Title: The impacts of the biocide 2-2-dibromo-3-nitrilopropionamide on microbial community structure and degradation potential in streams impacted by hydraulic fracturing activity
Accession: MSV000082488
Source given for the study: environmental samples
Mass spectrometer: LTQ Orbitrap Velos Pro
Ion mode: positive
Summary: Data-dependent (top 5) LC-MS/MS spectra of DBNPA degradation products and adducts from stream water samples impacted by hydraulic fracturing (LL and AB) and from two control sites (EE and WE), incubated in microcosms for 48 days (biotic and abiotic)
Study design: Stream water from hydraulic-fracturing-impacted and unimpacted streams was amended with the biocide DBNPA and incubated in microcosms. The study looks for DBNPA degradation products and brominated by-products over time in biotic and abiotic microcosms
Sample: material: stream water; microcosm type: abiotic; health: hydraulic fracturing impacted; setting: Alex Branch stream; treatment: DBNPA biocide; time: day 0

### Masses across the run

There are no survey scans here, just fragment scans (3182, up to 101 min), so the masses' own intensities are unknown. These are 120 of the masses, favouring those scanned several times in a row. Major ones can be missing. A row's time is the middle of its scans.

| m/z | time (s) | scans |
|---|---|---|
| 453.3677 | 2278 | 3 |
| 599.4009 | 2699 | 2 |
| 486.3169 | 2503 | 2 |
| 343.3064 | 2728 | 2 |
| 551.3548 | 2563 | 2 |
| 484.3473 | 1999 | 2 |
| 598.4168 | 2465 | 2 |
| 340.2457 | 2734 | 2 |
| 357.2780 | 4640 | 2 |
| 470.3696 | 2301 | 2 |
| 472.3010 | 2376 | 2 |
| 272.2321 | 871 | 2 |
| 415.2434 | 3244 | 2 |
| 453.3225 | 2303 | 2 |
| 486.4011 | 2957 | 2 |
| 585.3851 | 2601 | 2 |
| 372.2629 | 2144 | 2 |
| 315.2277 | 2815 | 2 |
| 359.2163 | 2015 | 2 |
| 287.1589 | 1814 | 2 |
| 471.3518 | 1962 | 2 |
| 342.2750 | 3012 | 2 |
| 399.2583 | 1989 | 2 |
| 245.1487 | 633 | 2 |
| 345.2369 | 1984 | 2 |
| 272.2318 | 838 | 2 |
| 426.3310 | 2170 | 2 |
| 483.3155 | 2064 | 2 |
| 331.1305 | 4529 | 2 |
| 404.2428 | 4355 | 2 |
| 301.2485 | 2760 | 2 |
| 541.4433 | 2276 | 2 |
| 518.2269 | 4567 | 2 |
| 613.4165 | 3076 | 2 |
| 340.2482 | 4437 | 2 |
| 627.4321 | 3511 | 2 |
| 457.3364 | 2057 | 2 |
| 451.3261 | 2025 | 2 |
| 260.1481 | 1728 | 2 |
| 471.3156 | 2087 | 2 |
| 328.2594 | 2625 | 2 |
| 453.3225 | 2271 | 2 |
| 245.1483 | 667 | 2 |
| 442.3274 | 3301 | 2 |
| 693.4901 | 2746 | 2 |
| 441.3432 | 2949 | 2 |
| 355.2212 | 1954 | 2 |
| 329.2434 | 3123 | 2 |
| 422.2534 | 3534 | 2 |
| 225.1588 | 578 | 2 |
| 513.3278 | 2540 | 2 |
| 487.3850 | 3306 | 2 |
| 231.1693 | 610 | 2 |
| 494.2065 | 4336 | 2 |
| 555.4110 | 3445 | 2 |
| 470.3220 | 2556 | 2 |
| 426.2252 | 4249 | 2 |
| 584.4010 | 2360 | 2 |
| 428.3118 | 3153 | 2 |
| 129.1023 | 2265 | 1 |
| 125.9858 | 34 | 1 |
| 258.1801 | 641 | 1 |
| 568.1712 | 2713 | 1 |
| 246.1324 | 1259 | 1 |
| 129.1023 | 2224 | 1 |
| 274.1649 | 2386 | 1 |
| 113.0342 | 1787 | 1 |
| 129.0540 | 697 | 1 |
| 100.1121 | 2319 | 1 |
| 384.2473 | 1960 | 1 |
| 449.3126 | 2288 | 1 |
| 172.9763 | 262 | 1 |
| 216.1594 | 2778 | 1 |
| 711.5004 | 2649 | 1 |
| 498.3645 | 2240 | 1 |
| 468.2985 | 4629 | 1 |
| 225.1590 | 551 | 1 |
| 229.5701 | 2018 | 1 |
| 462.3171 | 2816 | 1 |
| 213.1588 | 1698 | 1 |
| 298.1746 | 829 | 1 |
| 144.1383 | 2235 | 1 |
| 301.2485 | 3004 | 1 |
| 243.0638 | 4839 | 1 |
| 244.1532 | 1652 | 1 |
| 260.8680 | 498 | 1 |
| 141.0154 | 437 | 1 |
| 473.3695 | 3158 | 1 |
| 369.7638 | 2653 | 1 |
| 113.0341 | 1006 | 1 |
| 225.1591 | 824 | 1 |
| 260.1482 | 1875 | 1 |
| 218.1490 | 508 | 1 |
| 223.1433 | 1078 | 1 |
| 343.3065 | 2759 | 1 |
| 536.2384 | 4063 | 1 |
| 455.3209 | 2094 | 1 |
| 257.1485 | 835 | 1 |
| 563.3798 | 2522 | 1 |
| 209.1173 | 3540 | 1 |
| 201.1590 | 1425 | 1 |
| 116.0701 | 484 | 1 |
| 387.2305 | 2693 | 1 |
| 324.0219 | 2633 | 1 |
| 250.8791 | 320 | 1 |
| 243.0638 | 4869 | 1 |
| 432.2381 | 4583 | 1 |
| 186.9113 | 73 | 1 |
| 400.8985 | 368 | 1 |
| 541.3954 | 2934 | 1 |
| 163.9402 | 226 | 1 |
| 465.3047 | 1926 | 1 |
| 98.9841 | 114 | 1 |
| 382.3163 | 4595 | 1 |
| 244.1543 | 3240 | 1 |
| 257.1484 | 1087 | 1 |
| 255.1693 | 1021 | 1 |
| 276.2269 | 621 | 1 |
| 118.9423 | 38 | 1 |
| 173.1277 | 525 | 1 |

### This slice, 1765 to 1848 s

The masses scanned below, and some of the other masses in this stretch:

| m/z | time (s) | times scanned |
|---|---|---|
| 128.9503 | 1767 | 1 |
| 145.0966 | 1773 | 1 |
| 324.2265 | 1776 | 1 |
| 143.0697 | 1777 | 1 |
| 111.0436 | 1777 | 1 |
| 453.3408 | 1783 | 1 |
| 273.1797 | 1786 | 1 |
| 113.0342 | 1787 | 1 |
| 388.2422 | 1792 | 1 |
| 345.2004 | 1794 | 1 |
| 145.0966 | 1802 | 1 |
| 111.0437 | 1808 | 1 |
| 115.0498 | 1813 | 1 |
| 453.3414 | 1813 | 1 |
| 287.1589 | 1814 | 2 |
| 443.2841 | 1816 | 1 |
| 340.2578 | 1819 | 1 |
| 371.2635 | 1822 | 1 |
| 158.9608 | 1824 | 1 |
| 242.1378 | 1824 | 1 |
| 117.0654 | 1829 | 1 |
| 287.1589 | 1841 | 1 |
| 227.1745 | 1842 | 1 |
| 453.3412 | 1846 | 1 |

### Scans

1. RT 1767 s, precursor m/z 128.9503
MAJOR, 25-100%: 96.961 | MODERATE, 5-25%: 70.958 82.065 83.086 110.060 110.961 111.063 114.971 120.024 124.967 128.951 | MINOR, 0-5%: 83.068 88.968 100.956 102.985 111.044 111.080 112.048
C2H3Cl2O2+; most likely C2H2Cl2O2 as [M+H]+. No structure assigned.

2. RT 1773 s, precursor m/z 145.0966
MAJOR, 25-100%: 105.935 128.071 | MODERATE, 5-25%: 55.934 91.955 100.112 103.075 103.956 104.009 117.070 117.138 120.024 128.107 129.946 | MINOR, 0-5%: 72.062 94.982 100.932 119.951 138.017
C6H13N2O2+; most likely C6H12N2O2 as [M+H]+. No structure assigned. Much of the strong signal is not assigned to this ion.

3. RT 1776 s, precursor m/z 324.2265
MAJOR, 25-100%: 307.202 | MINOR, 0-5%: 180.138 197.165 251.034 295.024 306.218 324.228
Ion formula C17H30N3O3+; adduct and structure open.
Peak formulas, by exact mass:
  307.202 = C17H27N2O3+ (loss of NH3)
  324.228 = C17H30N3O3+ precursor

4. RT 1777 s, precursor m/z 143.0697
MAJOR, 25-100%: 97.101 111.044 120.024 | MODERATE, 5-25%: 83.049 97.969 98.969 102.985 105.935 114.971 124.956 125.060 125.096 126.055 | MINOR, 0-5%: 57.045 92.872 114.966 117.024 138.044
Ion formula probably C7H11O3+. This spectrum alone may not be enough to confirm it. Much of the strong signal is not assigned to this ion.

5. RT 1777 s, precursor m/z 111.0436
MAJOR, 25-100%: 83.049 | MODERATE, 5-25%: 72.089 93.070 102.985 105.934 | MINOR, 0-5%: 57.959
Ion formula C6H7O2+; adduct and structure open.
Peak formulas, by exact mass:
  83.049 = C5H7O+ (loss of CO)
Candidates for C6H6O2 [M+H]+, with the chance of each:
  5-Methylfurfural, Cc1ccc(C=O)o1: 0.19
  Resorcinol, Oc1cccc(O)c1: 0.08
  Hydroquinone, Oc1ccc(O)cc1: 0.07
  something else: 0.66

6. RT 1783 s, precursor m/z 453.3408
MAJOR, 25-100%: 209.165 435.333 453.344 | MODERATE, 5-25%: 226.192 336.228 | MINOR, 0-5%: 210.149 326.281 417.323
Tentatively O=C1CCCCC(=O)NCCCCCCNC(=O)CCCCC(=O)NCCCCCCN1 (C24H44N4O4, [M+H]+). Likely class: Lactams.
Peak formulas, by exact mass:
  209.165 = C12H21N2O+
  226.192 = C12H24N3O+
  336.228 = C18H30N3O3+
  435.333 = C24H43N4O3+ (loss of H2O)
  453.344 = C24H45N4O4+ precursor
Candidates for C24H44N4O4 [M+H]+, with the chance of each:
  O=C1CCCCC(=O)NCCCCCCNC(=O)CCCCC(=O)NCCCCCCN1: 0.65
  O=C1CCCCCNC(=O)CCCCCNC(=O)CCCCCNC(=O)CCCCCN1: 0.08
  something else: 0.27

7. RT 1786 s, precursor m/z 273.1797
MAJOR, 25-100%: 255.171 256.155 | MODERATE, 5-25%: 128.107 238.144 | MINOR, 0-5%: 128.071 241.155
C13H25N2O4+; most likely C13H24N2O4 as [M+H]+. No structure assigned.
Peak formulas, by exact mass:
  128.107 = C7H14NO+
  238.144 = C13H20NO3+ (loss of H2O + NH3)
  255.171 = C13H23N2O3+ (loss of H2O)
  256.155 = C13H22NO4+ (loss of NH3)

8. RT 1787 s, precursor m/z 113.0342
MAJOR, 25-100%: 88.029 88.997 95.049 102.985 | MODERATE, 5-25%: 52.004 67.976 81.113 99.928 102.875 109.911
Ion formula probably C4H5N2O2+. Much of the strong signal is not assigned to this ion.

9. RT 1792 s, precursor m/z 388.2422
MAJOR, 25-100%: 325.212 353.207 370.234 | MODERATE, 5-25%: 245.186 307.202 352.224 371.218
C18H34N3O6+; most likely C18H33N3O6 as [M+H]+. No structure assigned.
Peak formulas, by exact mass:
  245.186 = C12H25N2O3+
  307.202 = C17H27N2O3+
  325.212 = C17H29N2O4+ (loss of CH5NO2)
  352.224 = C18H30N3O4+ (loss of 2 H2O)
  353.207 = C18H29N2O5+ (loss of H2O + NH3)
  370.234 = C18H32N3O5+ (loss of H2O)
  371.218 = C18H31N2O6+ (loss of NH3)

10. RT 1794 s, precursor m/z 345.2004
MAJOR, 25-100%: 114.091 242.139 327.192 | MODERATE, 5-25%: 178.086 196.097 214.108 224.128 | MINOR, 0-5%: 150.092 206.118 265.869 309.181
C16H29N2O6+; most likely C16H28N2O6 as [M+H]+. No structure assigned. Likely class: Carboxylic acids and derivatives.
Peak formulas, by exact mass:
  114.091 = C6H12NO+
  178.086 = C10H12NO2+
  196.097 = C10H14NO3+
  214.108 = C10H16NO4+
  224.128 = C12H18NO3+
  242.139 = C12H20NO4+
  327.192 = C16H27N2O5+ (loss of H2O)

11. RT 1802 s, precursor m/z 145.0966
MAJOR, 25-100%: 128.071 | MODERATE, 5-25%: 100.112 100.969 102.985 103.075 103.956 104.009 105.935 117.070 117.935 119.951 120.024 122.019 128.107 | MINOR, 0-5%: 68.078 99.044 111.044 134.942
C6H13N2O2+; most likely C6H12N2O2 as [M+H]+. No structure assigned.
Peak formulas, by exact mass:
  103.075 = C5H11O2+ (loss of CH2N2)
  128.071 = C6H10NO2+ (loss of NH3)
Candidates for C6H12N2O2 [M+H]+, with the chance of each:
  Adipamide, NC(=O)CCCCC(N)=O: 0.15
  3-methylpentanediamide, CC(CC(N)=O)CC(N)=O: 0.03
  something else: 0.82

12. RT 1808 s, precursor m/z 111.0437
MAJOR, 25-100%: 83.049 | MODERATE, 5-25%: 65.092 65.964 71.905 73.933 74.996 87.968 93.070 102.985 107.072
Ion formula probably C6H7O2+. Another ion of the same compound would help confirm this.
Peak formulas, by exact mass:
  83.049 = C5H7O+ (loss of CO)

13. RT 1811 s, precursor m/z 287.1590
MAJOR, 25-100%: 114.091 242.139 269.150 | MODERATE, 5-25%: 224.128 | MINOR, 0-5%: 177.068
Ion formula probably C13H23N2O5+.
Peak formulas, by exact mass:
  114.091 = C6H12NO+
  224.128 = C12H18NO3+ (loss of CH5NO2)
  242.139 = C12H20NO4+ (loss of CH3NO)
  269.150 = C13H21N2O4+ (loss of H2O)

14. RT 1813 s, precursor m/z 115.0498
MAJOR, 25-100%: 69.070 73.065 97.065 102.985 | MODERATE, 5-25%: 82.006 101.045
Ion formula probably C4H7N2O2+. Much of the strong signal is not assigned to this ion.

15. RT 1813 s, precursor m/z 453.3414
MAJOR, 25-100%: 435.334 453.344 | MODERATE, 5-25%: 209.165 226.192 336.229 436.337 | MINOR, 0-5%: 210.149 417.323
Tentatively O=C1CCCCC(=O)NCCCCCCNC(=O)CCCCC(=O)NCCCCCCN1 (C24H44N4O4, [M+H]+). Likely class: Lactams.
Peak formulas, by exact mass:
  209.165 = C12H21N2O+
  226.192 = C12H24N3O+
  336.229 = C18H30N3O3+
  435.334 = C24H43N4O3+ (loss of H2O)
  453.344 = C24H45N4O4+ precursor
Candidates for C24H44N4O4 [M+H]+, with the chance of each:
  O=C1CCCCC(=O)NCCCCCCNC(=O)CCCCC(=O)NCCCCCCN1: 0.65
  O=C1CCCCCNC(=O)CCCCCNC(=O)CCCCCNC(=O)CCCCCN1: 0.08
  something else: 0.27

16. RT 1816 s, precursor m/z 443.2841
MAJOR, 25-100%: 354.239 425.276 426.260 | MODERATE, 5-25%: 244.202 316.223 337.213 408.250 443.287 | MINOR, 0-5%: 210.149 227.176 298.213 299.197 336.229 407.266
C21H39N4O6+; most likely C21H38N4O6 as [M+H]+. No structure assigned. Likely class: Carboxylic acids and derivatives.
Peak formulas, by exact mass:
  227.176 = C12H23N2O2+
  244.202 = C12H26N3O2+
  316.223 = C15H30N3O4+
  336.229 = C18H30N3O3+
  337.213 = C18H29N2O4+
  354.239 = C18H32N3O4+ (loss of C3H7NO2)
  408.250 = C21H34N3O5+ (loss of H2O + NH3)
  425.276 = C21H37N4O5+ (loss of H2O)
  426.260 = C21H36N3O6+ (loss of NH3)
  443.287 = C21H39N4O6+ precursor

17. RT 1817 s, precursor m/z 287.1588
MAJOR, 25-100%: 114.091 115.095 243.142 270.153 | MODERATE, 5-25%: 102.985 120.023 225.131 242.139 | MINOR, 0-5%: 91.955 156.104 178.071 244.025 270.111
Ion formula probably C13H23N2O5+. A better scan would help confirm this. Much of the strong signal is not assigned to this ion.

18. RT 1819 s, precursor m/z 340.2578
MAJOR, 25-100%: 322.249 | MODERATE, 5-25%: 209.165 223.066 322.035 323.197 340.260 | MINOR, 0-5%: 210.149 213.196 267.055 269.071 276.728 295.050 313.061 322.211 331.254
Formula candidates: C18H34N3O3+, score 0.74. Top candidate: [M+H]+ of C18H33N3O3. Assuming C18H34N3O3+: peaks explained: 322.249 C18H32N3O2+, 209.165 C12H21N2O+. Precursor loses H2O to 322.249.

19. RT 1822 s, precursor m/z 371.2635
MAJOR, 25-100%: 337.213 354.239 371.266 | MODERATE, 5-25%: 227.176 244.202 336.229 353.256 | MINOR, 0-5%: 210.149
Tentatively N'-[6-[(6-amino-6-oxohexanoyl)amino]hexyl]hexanediamide, NC(=O)CCCCC(=O)NCCCCCCNC(=O)CCCCC(N)=O or a related isomer (C18H34N4O4, [M+H]+).
Peak formulas, by exact mass:
  210.149 = C12H20NO2+
  227.176 = C12H23N2O2+
  244.202 = C12H26N3O2+
  336.229 = C18H30N3O3+ (loss of H2O + NH3)
  353.256 = C18H33N4O3+ (loss of H2O)
  354.239 = C18H32N3O4+ (loss of NH3)
  371.266 = C18H35N4O4+ precursor
Candidates for C18H34N4O4 [M+H]+, with the chance of each:
  N'-[6-[(6-amino-6-oxohexanoyl)amino]hexyl]hexanediamide, NC(=O)CCCCC(=O)NCCCCCCNC(=O)CCCCC(N)=O: 0.39
  something else: 0.61

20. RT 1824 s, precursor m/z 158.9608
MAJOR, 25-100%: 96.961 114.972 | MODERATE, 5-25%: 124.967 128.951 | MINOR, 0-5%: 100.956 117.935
Reads as inorganic or metal-containing ion.

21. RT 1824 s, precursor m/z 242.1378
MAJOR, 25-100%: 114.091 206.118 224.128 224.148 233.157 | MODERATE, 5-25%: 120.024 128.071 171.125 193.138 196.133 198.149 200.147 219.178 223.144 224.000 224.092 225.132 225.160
C12H20NO4+; most likely C12H19NO4 as [M+H]+. No structure assigned.
Peak formulas, by exact mass:
  114.091 = C6H12NO+
  128.071 = C6H10NO2+
  196.133 = C11H18NO2+ (loss of CH2O2)
  198.149 = C11H20NO2+ (loss of CO2)
  206.118 = C12H16NO2+ (loss of 2 H2O)
  224.128 = C12H18NO3+ (loss of H2O)

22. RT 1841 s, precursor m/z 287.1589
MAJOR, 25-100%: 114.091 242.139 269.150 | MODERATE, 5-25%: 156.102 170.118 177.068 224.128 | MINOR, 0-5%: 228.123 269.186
Ion formula probably C13H23N2O5+.
Peak formulas, by exact mass:
  114.091 = C6H12NO+
  156.102 = C8H14NO2+
  170.118 = C9H16NO2+
  224.128 = C12H18NO3+ (loss of CH5NO2)
  242.139 = C12H20NO4+ (loss of CH3NO)
  269.150 = C13H21N2O4+ (loss of H2O)

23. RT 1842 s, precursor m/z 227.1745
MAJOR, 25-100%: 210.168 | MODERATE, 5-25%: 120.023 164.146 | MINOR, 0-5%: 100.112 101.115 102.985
Ion formula probably C12H23N2O2+. May be an in-source fragment. Much of the strong signal is not assigned to this ion.

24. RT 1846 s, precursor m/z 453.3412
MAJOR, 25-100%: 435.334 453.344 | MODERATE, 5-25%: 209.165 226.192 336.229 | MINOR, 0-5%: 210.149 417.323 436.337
Tentatively O=C1CCCCC(=O)NCCCCCCNC(=O)CCCCC(=O)NCCCCCCN1 (C24H44N4O4, [M+H]+). Likely class: Lactams.
Peak formulas, by exact mass:
  209.165 = C12H21N2O+
  226.192 = C12H24N3O+
  336.229 = C18H30N3O3+
  435.334 = C24H43N4O3+ (loss of H2O)
  453.344 = C24H45N4O4+ precursor
Candidates for C24H44N4O4 [M+H]+, with the chance of each:
  O=C1CCCCC(=O)NCCCCCCNC(=O)CCCCC(=O)NCCCCCCN1: 0.65
  O=C1CCCCCNC(=O)CCCCCNC(=O)CCCCCNC(=O)CCCCCN1: 0.08
  something else: 0.27

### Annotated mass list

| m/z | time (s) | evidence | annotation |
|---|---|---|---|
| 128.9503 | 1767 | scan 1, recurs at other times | probably C2H2Cl2O2 [M+H]+ (perhaps background, or a peak's tail) |
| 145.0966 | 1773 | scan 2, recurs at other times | probably C6H12N2O2 [M+H]+ (the spectrum may be mixed) (perhaps background, or a peak's tail) |
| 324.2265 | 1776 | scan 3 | C17H30N3O3+ |
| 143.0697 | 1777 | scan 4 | tentatively C7H11O3+ (the spectrum may be mixed) |
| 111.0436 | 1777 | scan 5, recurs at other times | C6H7O2+ (perhaps background, or a peak's tail) |
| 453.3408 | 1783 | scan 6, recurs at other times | tentatively O=C1CCCCC(=O)NCCCCCCNC(=O)CCCCC(=O)NCCCCCCN1, C24H44N4O4 [M+H]+, usually a lab contaminant (perhaps background, or a peak's tail) |
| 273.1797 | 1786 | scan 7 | probably C13H24N2O4 [M+H]+ |
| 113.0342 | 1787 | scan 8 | tentatively C4H5N2O2+ (the spectrum may be mixed) |
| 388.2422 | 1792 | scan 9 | probably C18H33N3O6 [M+H]+ |
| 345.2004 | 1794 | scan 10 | probably C16H28N2O6 [M+H]+ |
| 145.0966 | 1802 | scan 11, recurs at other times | probably C6H12N2O2 [M+H]+ (perhaps background, or a peak's tail) |
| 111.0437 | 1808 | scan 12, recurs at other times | tentatively C6H7O2+ (perhaps background, or a peak's tail) |
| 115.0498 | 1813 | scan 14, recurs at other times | tentatively C4H7N2O2+ (the spectrum may be mixed) (perhaps background, or a peak's tail) |
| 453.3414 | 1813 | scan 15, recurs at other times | tentatively O=C1CCCCC(=O)NCCCCCCNC(=O)CCCCC(=O)NCCCCCCN1, C24H44N4O4 [M+H]+, usually a lab contaminant (perhaps background, or a peak's tail) |
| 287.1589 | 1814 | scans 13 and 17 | tentatively C13H23N2O5+ |
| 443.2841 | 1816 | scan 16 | probably C21H38N4O6 [M+H]+ |
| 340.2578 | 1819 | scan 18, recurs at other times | not assigned (perhaps background, or a peak's tail) |
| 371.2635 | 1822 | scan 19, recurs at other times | tentatively N'-[6-[(6-amino-6-oxohexanoyl)amino]hexyl]hexanediamide or an isomer, C18H34N4O4 [M+H]+, usually a lab contaminant (perhaps background, or a peak's tail) |
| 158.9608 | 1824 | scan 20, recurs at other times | probably an inorganic or metal-containing ion (perhaps background, or a peak's tail) |
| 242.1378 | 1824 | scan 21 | probably C12H19NO4 [M+H]+ |
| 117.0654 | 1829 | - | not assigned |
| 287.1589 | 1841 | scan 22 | tentatively C13H23N2O5+ |
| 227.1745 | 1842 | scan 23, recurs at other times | tentatively C12H23N2O2+ (the spectrum may be mixed) (perhaps background, or a peak's tail) |
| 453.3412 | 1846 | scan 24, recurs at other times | tentatively O=C1CCCCC(=O)NCCCCCCNC(=O)CCCCC(=O)NCCCCCCN1, C24H44N4O4 [M+H]+, usually a lab contaminant (perhaps background, or a peak's tail) |